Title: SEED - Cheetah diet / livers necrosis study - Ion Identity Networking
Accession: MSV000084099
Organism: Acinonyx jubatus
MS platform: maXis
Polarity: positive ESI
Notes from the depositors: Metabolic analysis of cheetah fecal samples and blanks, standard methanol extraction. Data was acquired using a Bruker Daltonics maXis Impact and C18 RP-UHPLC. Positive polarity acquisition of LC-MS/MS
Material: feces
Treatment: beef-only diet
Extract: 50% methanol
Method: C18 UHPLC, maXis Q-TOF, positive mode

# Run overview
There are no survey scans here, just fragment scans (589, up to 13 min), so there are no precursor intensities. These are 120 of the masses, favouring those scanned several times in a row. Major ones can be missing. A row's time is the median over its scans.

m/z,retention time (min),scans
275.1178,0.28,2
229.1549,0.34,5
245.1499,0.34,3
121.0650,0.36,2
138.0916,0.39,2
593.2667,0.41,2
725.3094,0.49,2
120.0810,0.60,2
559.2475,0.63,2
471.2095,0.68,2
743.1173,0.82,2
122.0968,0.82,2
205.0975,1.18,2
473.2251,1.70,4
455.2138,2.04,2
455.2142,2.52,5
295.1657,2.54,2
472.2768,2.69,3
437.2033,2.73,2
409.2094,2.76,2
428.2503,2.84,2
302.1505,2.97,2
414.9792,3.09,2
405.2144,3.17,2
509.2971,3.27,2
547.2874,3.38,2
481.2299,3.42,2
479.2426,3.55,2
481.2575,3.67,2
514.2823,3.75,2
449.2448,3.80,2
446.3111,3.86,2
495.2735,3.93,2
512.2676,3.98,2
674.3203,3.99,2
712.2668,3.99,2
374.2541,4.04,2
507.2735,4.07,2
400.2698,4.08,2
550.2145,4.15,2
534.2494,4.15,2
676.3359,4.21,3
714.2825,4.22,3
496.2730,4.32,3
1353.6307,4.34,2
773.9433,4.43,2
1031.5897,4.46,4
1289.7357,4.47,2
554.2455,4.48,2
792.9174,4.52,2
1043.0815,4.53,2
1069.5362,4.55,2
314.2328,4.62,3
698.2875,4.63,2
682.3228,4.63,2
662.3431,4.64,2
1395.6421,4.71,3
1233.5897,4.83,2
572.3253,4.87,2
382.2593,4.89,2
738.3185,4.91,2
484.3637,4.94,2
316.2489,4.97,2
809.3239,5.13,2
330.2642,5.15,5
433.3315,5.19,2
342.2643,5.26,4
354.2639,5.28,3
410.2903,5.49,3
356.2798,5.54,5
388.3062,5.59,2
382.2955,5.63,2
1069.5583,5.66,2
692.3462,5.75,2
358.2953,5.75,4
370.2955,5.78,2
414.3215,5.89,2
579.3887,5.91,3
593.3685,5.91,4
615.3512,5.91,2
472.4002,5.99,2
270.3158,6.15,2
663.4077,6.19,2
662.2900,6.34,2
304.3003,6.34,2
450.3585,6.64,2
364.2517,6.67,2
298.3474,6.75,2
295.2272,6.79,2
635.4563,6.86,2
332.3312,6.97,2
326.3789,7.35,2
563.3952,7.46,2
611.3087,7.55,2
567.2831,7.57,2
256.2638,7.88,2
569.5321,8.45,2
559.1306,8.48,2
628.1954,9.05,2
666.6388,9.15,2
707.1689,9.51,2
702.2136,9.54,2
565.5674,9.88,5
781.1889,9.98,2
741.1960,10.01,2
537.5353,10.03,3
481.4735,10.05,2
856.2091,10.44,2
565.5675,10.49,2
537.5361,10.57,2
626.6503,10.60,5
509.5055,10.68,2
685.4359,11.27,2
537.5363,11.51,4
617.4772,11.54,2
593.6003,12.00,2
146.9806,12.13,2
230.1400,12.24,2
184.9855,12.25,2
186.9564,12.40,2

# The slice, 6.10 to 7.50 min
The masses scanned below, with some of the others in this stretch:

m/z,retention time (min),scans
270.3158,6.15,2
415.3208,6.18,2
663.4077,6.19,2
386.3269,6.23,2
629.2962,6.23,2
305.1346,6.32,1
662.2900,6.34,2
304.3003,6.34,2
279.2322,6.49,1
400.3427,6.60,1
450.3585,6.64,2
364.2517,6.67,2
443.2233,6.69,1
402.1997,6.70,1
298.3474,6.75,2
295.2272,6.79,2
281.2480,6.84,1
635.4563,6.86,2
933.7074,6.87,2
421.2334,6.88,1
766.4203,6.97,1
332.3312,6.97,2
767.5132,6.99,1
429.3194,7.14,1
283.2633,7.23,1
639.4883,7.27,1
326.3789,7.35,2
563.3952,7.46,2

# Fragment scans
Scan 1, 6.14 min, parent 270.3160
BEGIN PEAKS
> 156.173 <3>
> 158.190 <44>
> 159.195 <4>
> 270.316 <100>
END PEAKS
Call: Likely Dimethyldioctylammonium, CCCCCCCC[N+](C)(C)CCCCCCCC (C18H40N, [M]+). Class: Organonitrogen compounds.
Chance of each structure for C18H40N [M]+:
- 0.83 Dimethyldioctylammonium, CCCCCCCC[N+](C)(C)CCCCCCCC
- 0.17 other
Annotated peaks:
- 158.190: C10H24N+ loss of C8H16
- 270.316: C18H40N+ precursor

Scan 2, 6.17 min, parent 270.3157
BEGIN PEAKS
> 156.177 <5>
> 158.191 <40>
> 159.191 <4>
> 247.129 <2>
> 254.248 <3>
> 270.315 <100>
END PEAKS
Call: Ion formula C18H40N+; adduct and structure open. Class: Organonitrogen compounds. This scan alone may not settle the call.
Annotated peaks:
- 158.191: C10H24N+ loss of C8H16
- 270.315: C18H40N+ precursor

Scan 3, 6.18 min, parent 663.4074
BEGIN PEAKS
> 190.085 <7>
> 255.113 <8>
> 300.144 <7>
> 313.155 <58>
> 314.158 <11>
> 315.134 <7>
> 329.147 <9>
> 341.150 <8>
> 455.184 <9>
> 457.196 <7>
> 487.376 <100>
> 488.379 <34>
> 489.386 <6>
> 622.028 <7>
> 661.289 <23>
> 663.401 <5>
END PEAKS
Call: Best ion formula, uncertain: C35H60NaO10+. This scan alone may not settle the call.

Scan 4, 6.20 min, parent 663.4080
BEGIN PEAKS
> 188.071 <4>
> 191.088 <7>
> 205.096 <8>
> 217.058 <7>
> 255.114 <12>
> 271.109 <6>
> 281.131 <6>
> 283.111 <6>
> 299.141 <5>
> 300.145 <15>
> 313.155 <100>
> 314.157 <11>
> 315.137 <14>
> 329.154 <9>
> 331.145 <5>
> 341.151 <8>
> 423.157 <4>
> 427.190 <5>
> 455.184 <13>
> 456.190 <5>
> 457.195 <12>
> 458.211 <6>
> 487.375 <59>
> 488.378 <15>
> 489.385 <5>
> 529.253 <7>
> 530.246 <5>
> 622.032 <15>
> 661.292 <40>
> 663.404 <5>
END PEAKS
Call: Best ion formula, uncertain: C35H60NaO10+. This scan alone may not settle the call.

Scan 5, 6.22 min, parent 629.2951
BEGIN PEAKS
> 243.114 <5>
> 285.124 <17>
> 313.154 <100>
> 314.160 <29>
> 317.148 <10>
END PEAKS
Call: Best ion formula, uncertain: C35H41N4O7+. Class: Tetrapyrroles and derivatives.
Annotated peaks:
- 243.114: C14H15N2O2+
- 285.124: C16H17N2O3+
- 313.154: C18H21N2O3+

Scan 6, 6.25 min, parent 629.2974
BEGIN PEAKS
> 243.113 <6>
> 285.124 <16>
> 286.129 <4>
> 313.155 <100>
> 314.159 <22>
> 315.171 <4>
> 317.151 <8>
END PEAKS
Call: Best ion formula, uncertain: C35H41N4O7+. Class: Tetrapyrroles and derivatives.
Annotated peaks:
- 243.113: C14H15N2O2+
- 285.124: C16H17N2O3+
- 313.155: C18H21N2O3+
- 315.171: C18H23N2O3+
- 317.151: C17H21N2O4+

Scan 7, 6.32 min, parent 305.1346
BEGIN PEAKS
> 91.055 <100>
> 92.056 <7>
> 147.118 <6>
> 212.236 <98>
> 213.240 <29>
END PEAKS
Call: By mass alone: 91.055 C7H7+. No formula scored well. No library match.

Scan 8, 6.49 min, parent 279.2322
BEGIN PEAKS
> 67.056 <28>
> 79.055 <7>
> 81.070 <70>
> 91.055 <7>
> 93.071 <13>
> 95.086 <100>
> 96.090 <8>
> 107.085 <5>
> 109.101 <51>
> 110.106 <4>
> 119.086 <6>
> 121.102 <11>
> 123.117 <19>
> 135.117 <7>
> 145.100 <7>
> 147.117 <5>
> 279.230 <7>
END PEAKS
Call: Likely the lipid FA 18:3 (C18H30O2, [M+H]+).
Annotated peaks:
- 79.055: C6H7+
- 81.070: C6H9+ loss of C12H22O2
- 91.055: C7H7+ loss of C11H24O2
- 93.071: C7H9+ loss of C11H22O2
- 95.086: C7H11+ loss of C11H20O2
- 107.085: C8H11+ loss of C10H20O2
- 109.101: C8H13+ loss of C10H18O2
- 119.086: C9H11+ loss of C9H20O2
- 121.102: C9H13+ loss of C9H18O2
- 123.117: C9H15+ loss of C9H16O2
- 135.117: C10H15+ loss of C8H16O2
- 147.117: C11H15+ loss of C7H16O2
- 279.230: C18H31O2+ precursor

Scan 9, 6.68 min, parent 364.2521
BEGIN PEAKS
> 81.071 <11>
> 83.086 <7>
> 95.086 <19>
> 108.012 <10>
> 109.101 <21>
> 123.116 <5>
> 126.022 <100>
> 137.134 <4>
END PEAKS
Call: Putatively Tau-C16:0 (C18H37NO4S, [M+H]+): CCCCCCCCCCCCCCCC(=O)NCCS(=O)(=O)O Chain, branch and double-bond positions are not determined. (Lipids and lipid-like molecules > Fatty Acyls).
Annotated peaks:
- 81.071: C6H9+
- 83.086: C6H11+
- 95.086: C7H11+
- 108.012: C2H6NO2S+
- 109.101: C8H13+
- 123.116: C9H15+
- 126.022: C2H8NO3S+

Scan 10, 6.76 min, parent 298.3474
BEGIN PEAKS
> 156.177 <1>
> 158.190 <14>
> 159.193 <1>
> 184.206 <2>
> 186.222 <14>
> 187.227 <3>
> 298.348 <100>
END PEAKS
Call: Ion formula C20H44N+; adduct and structure open. Class: Organonitrogen compounds.
Annotated peaks:
- 158.190: C10H24N+ loss of C10H20
- 184.206: C12H26N+ loss of C8H18
- 186.222: C12H28N+ loss of C8H16
- 298.348: C20H44N+ precursor

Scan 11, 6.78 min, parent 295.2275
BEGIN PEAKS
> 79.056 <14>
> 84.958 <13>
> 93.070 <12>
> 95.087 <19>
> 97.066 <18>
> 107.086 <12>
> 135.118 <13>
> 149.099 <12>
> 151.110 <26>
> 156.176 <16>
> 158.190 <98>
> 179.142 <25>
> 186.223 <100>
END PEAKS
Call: Best ion formula, uncertain: C18H31O3+. This scan alone may not settle the call. Some main peaks are unassigned, so the spectrum may be mixed.

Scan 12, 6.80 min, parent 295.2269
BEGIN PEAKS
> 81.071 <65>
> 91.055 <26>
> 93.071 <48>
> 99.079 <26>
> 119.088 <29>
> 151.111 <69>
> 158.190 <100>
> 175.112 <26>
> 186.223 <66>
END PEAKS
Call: Best ion formula, uncertain: C18H31O3+. This scan alone may not settle the call.

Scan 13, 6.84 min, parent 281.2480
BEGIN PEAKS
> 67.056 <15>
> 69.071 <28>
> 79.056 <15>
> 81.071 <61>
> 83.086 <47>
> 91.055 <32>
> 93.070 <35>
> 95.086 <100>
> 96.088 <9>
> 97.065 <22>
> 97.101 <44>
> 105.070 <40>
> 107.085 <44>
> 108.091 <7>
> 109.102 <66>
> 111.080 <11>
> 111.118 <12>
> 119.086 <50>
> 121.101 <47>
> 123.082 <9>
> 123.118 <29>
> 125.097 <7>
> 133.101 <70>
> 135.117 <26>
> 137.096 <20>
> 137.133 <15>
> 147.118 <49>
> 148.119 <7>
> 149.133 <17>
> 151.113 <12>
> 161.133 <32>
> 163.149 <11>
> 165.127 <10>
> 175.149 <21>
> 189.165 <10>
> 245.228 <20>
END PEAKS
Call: Ion formula C18H33O2+; adduct and structure open. Class: Fatty Acyls.
Annotated peaks:
- 69.071: C5H9+
- 81.071: C6H9+
- 83.086: C6H11+ loss of C12H22O2
- 91.055: C7H7+
- 93.070: C7H9+ loss of C11H24O2
- 95.086: C7H11+ loss of C11H22O2
- 97.065: C6H9O+ loss of C12H24O
- 97.101: C7H13+ loss of C11H20O2
- 105.070: C8H9+
- 107.085: C8H11+ loss of C10H22O2
- 109.102: C8H13+ loss of C10H20O2
- 111.080: C7H11O+ loss of C11H22O
- 119.086: C9H11+
- 121.101: C9H13+ loss of C9H20O2
- 123.118: C9H15+ loss of C9H18O2
- 125.097: C8H13O+ loss of C10H20O
- 133.101: C10H13+
- 135.117: C10H15+ loss of C8H18O2
- 137.096: C9H13O+ loss of C9H20O
- 137.133: C10H17+ loss of C8H16O2
- 147.118: C11H15+
- 149.133: C11H17+ loss of C7H16O2
- 163.149: C12H19+ loss of C6H14O2
- 165.127: C11H17O+ loss of C7H16O
- 245.228: C18H29+ loss of 2 H2O

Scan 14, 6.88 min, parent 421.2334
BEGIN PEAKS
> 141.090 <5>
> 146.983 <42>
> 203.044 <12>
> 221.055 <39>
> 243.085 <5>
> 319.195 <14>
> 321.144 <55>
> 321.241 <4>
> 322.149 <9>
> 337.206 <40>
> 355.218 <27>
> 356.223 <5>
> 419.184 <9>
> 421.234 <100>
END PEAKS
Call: [M+Na]+ of C18H39O7P; probably Tri(butoxyethyl)phosphate, CCCCOCCOP(=O)(OCCOCCCC)OCCOCCCC or a near isomer. Class: Organic phosphoric acids and derivatives.
Chance of each structure for C18H39O7P [M+Na]+:
- 0.52 Tri(butoxyethyl)phosphate, CCCCOCCOP(=O)(OCCOCCCC)OCCOCCCC
- 0.48 other
Annotated peaks:
- 146.983: C2H5NaO4P+
- 203.044: C6H13NaO4P+
- 221.055: C6H15NaO5P+
- 321.144: C12H27NaO6P+ loss of C6H12O
- 421.234: C18H39NaO7P+ precursor

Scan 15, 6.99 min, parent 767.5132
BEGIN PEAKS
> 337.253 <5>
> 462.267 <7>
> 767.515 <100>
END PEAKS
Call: Best ion formula, uncertain: C37H76NaO14+. Another ion of the same compound would help confirm this.

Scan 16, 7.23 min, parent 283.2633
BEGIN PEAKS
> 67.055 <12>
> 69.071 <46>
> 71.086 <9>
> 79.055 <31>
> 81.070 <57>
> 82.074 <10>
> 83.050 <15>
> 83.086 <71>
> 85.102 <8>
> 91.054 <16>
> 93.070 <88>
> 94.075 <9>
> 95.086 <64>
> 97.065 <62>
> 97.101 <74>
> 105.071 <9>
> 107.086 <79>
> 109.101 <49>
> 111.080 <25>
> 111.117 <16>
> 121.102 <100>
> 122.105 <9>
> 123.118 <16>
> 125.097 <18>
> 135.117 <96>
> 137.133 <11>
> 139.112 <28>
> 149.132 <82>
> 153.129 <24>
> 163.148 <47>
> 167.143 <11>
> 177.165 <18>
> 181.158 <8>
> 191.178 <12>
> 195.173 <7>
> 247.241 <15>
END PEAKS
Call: Ion formula C18H35O2+; adduct and structure open. Class: Fatty Acyls.
Annotated peaks:
- 67.055: C5H7+
- 71.086: C5H11+
- 79.055: C6H7+
- 81.070: C6H9+
- 83.050: C5H7O+
- 83.086: C6H11+
- 85.102: C6H13+ loss of C12H22O2
- 91.054: C7H7+
- 93.070: C7H9+
- 95.086: C7H11+ loss of C11H24O2
- 97.065: C6H9O+ loss of C12H26O
- 97.101: C7H13+ loss of C11H22O2
- 105.071: C8H9+
- 107.086: C8H11+
- 109.101: C8H13+ loss of C10H22O2
- 111.080: C7H11O+ loss of C11H24O
- 111.117: C8H15+ loss of C10H20O2
- 121.102: C9H13+
- 123.118: C9H15+ loss of C9H20O2
- 125.097: C8H13O+ loss of C10H22O
- 135.117: C10H15+
- 137.133: C10H17+ loss of C8H18O2
- 139.112: C9H15O+ loss of C9H20O
- 149.132: C11H17+
- 167.143: C11H19O+ loss of C7H16O
- 181.158: C12H21O+ loss of C6H14O
- 247.241: C18H31+ loss of 2 H2O

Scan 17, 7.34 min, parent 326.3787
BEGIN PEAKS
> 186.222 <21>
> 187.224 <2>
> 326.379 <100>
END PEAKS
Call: [M]+ of C22H48N; probably Didecyl-dimethylammonium, CCCCCCCCCC[N+](C)(C)CCCCCCCCCC or a near isomer. Class: Organonitrogen compounds. This scan alone may not settle the call.
Annotated peaks:
- 186.222: C12H28N+ loss of C10H20
- 326.379: C22H48N+ precursor

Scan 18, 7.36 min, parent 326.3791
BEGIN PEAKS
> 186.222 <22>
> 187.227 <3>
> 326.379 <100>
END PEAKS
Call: [M]+ of C22H48N; a weak lead is Didecyl-dimethylammonium, CCCCCCCCCC[N+](C)(C)CCCCCCCCCC or something close to it. Class: Organonitrogen compounds. This scan alone may not settle the call.
Annotated peaks:
- 186.222: C12H28N+ loss of C10H20
- 326.379: C22H48N+ precursor

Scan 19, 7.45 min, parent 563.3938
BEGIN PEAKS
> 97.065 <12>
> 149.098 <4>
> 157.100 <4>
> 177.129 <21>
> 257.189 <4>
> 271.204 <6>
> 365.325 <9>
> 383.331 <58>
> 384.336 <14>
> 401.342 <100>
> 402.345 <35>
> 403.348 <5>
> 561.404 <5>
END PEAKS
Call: Precursor loses C6H10O5 to 401.342, C6H12O6 to 383.331. No formula scored well. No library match.

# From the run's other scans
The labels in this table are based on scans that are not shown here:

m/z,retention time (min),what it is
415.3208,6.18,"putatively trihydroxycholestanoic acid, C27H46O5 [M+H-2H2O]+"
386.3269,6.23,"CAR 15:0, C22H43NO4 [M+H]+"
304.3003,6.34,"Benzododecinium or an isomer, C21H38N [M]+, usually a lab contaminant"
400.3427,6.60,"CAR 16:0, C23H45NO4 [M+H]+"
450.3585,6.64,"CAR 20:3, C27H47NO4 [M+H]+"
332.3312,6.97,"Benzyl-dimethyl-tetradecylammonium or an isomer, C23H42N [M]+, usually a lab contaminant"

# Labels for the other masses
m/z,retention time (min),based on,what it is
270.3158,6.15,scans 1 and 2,"likely Dimethyldioctylammonium, C18H40N [M]+, usually a lab contaminant"
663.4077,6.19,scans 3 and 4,tentatively C35H60NaO10+
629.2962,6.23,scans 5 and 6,tentatively C35H41N4O7+
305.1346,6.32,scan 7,unassigned
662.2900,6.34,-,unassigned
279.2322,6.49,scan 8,"likely FA 18:3, C18H30O2 [M+H]+"
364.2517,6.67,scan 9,"putatively Tau-C16:0 or an isomer, C18H37NO4S [M+H]+"
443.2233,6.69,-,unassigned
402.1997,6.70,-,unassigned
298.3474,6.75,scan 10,C20H44N+
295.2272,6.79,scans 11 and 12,tentatively C18H31O3+ (the spectrum may be mixed)
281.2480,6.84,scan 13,C18H33O2+
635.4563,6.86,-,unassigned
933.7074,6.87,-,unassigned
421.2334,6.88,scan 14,"likely Tri(butoxyethyl)phosphate or an isomer, C18H39O7P [M+Na]+, usually a lab contaminant"
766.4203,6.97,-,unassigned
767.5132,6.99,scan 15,tentatively C37H76NaO14+
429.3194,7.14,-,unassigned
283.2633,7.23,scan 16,C18H35O2+
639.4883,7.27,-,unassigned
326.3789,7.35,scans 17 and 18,"likely Didecyl-dimethylammonium or an isomer, C22H48N [M]+, usually a lab contaminant"
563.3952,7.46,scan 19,unassigned